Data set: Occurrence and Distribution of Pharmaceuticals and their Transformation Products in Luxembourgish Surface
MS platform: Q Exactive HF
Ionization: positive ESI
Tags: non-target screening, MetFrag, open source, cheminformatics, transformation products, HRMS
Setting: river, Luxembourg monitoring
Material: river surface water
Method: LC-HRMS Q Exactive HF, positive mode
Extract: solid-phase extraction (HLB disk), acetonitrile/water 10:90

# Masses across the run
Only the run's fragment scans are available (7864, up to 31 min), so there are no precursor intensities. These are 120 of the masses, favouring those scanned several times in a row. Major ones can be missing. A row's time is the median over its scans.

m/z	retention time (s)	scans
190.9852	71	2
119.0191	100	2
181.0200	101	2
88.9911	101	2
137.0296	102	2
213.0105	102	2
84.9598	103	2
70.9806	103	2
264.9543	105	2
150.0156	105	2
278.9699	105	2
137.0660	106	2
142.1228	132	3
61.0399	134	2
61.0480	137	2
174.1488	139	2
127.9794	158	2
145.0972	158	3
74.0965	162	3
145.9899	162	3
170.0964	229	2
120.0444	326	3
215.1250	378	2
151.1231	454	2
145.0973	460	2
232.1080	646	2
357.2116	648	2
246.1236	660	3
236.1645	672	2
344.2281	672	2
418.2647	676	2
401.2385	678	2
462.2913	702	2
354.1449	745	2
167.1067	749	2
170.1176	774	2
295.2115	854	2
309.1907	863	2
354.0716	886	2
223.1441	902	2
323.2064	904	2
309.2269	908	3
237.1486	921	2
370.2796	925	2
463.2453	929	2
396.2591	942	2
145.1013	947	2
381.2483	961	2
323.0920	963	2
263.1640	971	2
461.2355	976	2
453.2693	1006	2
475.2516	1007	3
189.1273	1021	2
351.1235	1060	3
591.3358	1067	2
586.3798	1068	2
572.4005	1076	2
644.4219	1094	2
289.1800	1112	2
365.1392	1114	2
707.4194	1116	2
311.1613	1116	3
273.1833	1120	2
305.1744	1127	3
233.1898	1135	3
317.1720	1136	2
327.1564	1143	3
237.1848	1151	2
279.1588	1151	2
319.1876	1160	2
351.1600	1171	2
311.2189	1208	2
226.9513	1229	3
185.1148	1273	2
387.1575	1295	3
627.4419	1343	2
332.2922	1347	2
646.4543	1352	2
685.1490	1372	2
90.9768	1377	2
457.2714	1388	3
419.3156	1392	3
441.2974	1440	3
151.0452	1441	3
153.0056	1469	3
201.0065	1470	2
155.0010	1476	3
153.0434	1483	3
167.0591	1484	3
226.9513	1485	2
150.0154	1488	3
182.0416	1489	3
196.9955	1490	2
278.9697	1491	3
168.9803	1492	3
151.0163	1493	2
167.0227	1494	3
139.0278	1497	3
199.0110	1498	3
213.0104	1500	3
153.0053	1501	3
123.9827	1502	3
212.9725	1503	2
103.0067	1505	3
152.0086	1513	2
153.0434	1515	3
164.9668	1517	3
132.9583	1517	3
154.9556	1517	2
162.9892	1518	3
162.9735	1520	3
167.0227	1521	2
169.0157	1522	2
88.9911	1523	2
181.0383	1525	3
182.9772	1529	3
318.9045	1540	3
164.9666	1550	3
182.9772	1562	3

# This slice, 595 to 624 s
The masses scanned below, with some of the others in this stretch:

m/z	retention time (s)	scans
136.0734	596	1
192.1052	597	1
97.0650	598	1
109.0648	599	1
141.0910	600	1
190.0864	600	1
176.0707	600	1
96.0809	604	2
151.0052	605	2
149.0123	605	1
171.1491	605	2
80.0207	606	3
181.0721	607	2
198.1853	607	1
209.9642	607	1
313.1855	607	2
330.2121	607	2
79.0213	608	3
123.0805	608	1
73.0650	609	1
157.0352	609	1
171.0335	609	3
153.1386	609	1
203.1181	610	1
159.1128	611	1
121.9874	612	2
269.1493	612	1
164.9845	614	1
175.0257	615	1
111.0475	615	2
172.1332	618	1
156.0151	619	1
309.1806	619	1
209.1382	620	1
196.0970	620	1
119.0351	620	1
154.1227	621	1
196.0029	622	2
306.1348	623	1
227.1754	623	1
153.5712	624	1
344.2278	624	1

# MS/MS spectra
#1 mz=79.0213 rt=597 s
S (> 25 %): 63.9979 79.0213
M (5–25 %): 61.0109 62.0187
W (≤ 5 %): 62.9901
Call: Best structure, with high confidence: Dimethyl sulfoxide, C[S+](C)[O-] (C2H6OS, [M+H]+). (p = 0.90).
Peak assignments: 61.0109: C2H5S+ loss of H2O | 79.0213: precursor
Chance of each structure for C2H6OS [M+H]+: Dimethyl sulfoxide, C[S+](C)[O-] 0.90 | none of these 0.10

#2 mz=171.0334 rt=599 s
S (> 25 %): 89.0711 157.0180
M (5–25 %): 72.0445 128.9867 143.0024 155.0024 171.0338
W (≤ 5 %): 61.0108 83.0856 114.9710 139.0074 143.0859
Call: Likely calcium adduct ion: CaC7H10NNa+. (p = 0.72)

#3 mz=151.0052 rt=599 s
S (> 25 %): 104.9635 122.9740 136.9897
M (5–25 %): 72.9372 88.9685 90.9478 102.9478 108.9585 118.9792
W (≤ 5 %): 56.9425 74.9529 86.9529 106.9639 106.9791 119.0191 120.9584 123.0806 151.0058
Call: Reads as inorganic or metal-containing ion. (p = 0.80)

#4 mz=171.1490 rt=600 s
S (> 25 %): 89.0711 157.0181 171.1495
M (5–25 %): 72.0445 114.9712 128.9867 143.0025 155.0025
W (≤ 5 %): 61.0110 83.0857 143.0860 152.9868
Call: Tentative composition C9H19N2O+.

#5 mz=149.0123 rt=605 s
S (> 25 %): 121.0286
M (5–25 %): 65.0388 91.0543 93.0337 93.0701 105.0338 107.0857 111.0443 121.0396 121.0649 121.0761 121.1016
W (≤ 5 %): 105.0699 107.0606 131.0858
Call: No confident formula. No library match.

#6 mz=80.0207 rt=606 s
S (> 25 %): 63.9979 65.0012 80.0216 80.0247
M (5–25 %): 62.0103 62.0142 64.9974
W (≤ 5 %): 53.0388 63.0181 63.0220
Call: Precursor loses H2O to 62.0103. No confident formula. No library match.

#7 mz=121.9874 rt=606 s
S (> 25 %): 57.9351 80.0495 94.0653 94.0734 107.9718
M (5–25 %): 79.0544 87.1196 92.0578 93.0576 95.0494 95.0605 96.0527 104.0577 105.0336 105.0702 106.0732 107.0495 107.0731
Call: No confident formula. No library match.

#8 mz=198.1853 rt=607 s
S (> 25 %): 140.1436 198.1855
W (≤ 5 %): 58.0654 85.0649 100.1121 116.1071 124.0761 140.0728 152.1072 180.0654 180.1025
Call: Ion C12H24NO+, likely [M+H]+ of C12H23NO; structure open. (p = 0.85).
Peak assignments: 140.1436: C9H18N+ loss of C3H6O | 198.1855: precursor

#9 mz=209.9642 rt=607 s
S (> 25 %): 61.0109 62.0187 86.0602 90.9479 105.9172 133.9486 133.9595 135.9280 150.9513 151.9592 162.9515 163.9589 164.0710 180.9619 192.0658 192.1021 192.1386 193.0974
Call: Reads as inorganic or metal-containing ion. (p = 0.80)

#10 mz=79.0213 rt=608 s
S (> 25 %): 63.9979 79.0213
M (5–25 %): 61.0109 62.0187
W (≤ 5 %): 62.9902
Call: Best structure, with high confidence: Dimethyl sulfoxide, C[S+](C)[O-] (C2H6OS, [M+H]+). (p = 0.90).
Peak assignments: 61.0109: C2H5S+ loss of H2O | 79.0213: precursor
Chance of each structure for C2H6OS [M+H]+: Dimethyl sulfoxide, C[S+](C)[O-] 0.90 | none of these 0.10

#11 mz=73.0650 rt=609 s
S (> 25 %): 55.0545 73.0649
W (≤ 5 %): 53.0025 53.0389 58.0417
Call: Ion C4H9O+, likely [M+H]+ of C4H8O; structure open. (p = 0.95). Class: Organooxygen compounds.
Peak assignments: 55.0545: C4H7+ loss of H2O | 73.0649: precursor
Chance of each structure for C4H8O [M+H]+: Butanone, CCC(C)=O 0.47 | 2-methylpropanal, CC(C)C=O 0.11 | none of these 0.42

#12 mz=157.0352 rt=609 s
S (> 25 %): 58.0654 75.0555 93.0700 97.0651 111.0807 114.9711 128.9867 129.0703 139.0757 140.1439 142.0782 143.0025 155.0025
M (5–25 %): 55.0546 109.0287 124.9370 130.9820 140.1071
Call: Tentative composition C4H13O2S2+. Another ion of the same compound would help confirm this.

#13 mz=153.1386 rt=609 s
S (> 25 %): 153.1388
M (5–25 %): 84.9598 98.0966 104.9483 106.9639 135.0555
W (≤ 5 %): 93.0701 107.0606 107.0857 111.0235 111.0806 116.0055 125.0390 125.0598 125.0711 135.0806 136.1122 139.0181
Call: Tentative composition C9H17N2+.

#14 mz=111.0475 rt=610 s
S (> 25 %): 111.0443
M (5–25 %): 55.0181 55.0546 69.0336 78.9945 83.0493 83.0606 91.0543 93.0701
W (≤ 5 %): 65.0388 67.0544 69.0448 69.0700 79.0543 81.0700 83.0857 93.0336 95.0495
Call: No confident formula. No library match.

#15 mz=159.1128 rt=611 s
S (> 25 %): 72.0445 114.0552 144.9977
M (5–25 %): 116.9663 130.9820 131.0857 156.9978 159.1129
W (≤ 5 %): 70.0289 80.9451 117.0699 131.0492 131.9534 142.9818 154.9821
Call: [M+H]+ of C7H14N2O2; best candidate, uncertain: N,N-dimethylmorpholine-4-carboxamide, CN(C)C(=O)N1CCOCC1. (p = 0.53).
Peak assignments: 72.0445: C3H6NO+ loss of C4H9NO | 114.0552: C5H8NO2+ loss of C2H7N | 159.1129: precursor
Chance of each structure for C7H14N2O2 [M+H]+: N,N-dimethylmorpholine-4-carboxamide, CN(C)C(=O)N1CCOCC1 0.53 | none of these 0.47

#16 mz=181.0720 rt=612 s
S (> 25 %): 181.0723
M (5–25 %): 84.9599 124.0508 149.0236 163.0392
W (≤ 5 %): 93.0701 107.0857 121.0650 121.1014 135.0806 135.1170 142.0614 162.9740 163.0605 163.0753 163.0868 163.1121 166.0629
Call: Ion C7H9N4O2+, likely [M+H]+ of C7H8N4O2; structure open.

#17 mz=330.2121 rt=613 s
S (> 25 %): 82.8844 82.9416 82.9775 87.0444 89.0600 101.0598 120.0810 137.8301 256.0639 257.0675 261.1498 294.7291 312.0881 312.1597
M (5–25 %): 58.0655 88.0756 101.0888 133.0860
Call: The ion is C13H32NO8+. A better scan would help confirm this.

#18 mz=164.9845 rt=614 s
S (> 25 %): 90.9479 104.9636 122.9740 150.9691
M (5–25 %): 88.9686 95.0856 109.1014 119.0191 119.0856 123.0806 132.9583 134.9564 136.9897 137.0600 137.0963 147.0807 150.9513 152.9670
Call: Reads as inorganic or metal-containing ion. (p = 0.80)

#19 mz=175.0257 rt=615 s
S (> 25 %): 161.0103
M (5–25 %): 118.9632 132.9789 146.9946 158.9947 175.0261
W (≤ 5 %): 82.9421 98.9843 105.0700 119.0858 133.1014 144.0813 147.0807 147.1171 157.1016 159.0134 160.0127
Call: Likely calcium adduct ion: CaC3H12O4Na+. (p = 0.62)

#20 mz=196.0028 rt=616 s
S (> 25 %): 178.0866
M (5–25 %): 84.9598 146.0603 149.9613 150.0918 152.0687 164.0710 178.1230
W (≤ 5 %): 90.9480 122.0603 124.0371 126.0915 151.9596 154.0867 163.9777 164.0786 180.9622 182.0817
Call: Likely iron adduct ion: FeC4H12O5+. A better scan would help confirm this. (p = 0.95)

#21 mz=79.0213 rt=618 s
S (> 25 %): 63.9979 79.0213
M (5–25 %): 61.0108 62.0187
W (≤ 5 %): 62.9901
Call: Best structure, with high confidence: Dimethyl sulfoxide, C[S+](C)[O-] (C2H6OS, [M+H]+). (p = 0.90).
Peak assignments: 61.0108: C2H5S+ loss of H2O | 79.0213: precursor
Chance of each structure for C2H6OS [M+H]+: Dimethyl sulfoxide, C[S+](C)[O-] 0.90 | none of these 0.10

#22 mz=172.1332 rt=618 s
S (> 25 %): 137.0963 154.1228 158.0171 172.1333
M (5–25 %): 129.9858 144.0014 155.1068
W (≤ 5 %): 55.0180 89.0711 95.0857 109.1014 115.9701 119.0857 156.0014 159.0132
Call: Likely gabapentin, NCC1(CC(=O)O)CCCCC1 (C9H17NO2, [M+H]+). (p = 0.81). Class: Carboxylic acids and derivatives.
Peak assignments: 137.0963: C9H13O+ loss of H2O + NH3 | 154.1228: C9H16NO+ loss of H2O | 155.1068: C9H15O2+ loss of NH3 | 172.1333: precursor
Chance of each structure for C9H17NO2 [M+H]+: gabapentin, NCC1(CC(=O)O)CCCCC1 0.81 | none of these 0.19

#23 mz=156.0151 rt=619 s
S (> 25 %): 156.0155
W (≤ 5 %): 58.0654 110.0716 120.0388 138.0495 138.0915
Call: Precursor loses HCl to 120.0388. No confident formula. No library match.

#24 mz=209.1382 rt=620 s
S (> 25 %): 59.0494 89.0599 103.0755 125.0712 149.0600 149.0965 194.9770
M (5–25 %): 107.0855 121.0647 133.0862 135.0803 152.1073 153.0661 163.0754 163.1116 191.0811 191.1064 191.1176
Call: Ion C9H21O5+, likely [M+H]+ of C9H20O5; structure open.

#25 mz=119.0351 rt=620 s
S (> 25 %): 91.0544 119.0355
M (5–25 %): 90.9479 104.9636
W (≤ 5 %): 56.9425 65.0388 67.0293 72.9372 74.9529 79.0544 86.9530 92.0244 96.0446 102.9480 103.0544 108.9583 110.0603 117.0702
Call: Tentative composition C5H3N4+. This spectrum alone may not be enough to confirm it.

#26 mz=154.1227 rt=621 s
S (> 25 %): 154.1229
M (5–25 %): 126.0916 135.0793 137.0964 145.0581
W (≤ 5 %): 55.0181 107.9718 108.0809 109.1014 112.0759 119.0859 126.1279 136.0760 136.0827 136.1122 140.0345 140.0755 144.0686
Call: The ion is C9H16NO+.

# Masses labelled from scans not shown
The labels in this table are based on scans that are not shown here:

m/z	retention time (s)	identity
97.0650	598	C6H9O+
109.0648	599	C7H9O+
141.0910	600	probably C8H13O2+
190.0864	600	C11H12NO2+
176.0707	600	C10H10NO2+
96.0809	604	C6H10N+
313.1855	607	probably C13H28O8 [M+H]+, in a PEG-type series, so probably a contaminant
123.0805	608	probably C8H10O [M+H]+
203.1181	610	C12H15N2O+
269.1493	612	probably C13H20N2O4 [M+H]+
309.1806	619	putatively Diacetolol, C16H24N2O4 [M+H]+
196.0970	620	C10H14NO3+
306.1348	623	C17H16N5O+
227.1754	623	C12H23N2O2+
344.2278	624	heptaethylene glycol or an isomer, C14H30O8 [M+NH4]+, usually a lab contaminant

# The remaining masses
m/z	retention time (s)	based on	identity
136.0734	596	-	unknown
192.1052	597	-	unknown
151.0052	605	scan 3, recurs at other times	probably an inorganic or metal-containing ion (perhaps background, or a peak's tail)
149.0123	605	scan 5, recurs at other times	unknown (perhaps background, or a peak's tail)
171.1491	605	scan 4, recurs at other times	tentatively C9H19N2O+ (perhaps background, or a peak's tail)
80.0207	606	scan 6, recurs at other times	unknown (perhaps background, or a peak's tail)
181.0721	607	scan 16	probably C7H8N4O2 [M+H]+
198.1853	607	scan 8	probably C12H23NO [M+H]+
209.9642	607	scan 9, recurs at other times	probably an inorganic or metal-containing ion (perhaps background, or a peak's tail)
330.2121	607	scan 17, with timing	probably [M+NH4]+ of the molecule that gives 313.1855 (C13H28O8), in a PEG-type series, so probably a contaminant
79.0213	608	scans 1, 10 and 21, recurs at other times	Dimethyl sulfoxide, C2H6OS [M+H]+, usually a lab contaminant (perhaps background, or a peak's tail)
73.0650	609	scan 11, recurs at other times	probably C4H8O [M+H]+ (perhaps background, or a peak's tail)
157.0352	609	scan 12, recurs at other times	tentatively C4H13O2S2+ (perhaps background, or a peak's tail)
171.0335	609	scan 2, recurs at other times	probably a calcium adduct ion (perhaps background, or a peak's tail)
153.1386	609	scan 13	tentatively C9H17N2+
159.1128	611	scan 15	tentatively N,N-dimethylmorpholine-4-carboxamide, C7H14N2O2 [M+H]+
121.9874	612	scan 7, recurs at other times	unknown (perhaps background, or a peak's tail)
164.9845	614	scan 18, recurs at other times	probably an inorganic or metal-containing ion (perhaps background, or a peak's tail)
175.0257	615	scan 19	probably a calcium adduct ion
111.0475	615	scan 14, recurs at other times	unknown (perhaps background, or a peak's tail)
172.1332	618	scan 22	likely gabapentin, C9H17NO2 [M+H]+
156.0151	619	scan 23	unknown
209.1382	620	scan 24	probably C9H20O5 [M+H]+
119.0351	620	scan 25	tentatively C5H3N4+
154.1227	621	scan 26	probably C9H16NO+
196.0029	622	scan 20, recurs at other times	probably an iron adduct ion (perhaps background, or a peak's tail)
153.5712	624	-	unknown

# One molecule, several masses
- At 607 s, 2 masses probably come from one molecule, C13H28O8, in a PEG-type series, so probably a contaminant: 313.1855 [M+H]+ and 330.2121 [M+NH4]+.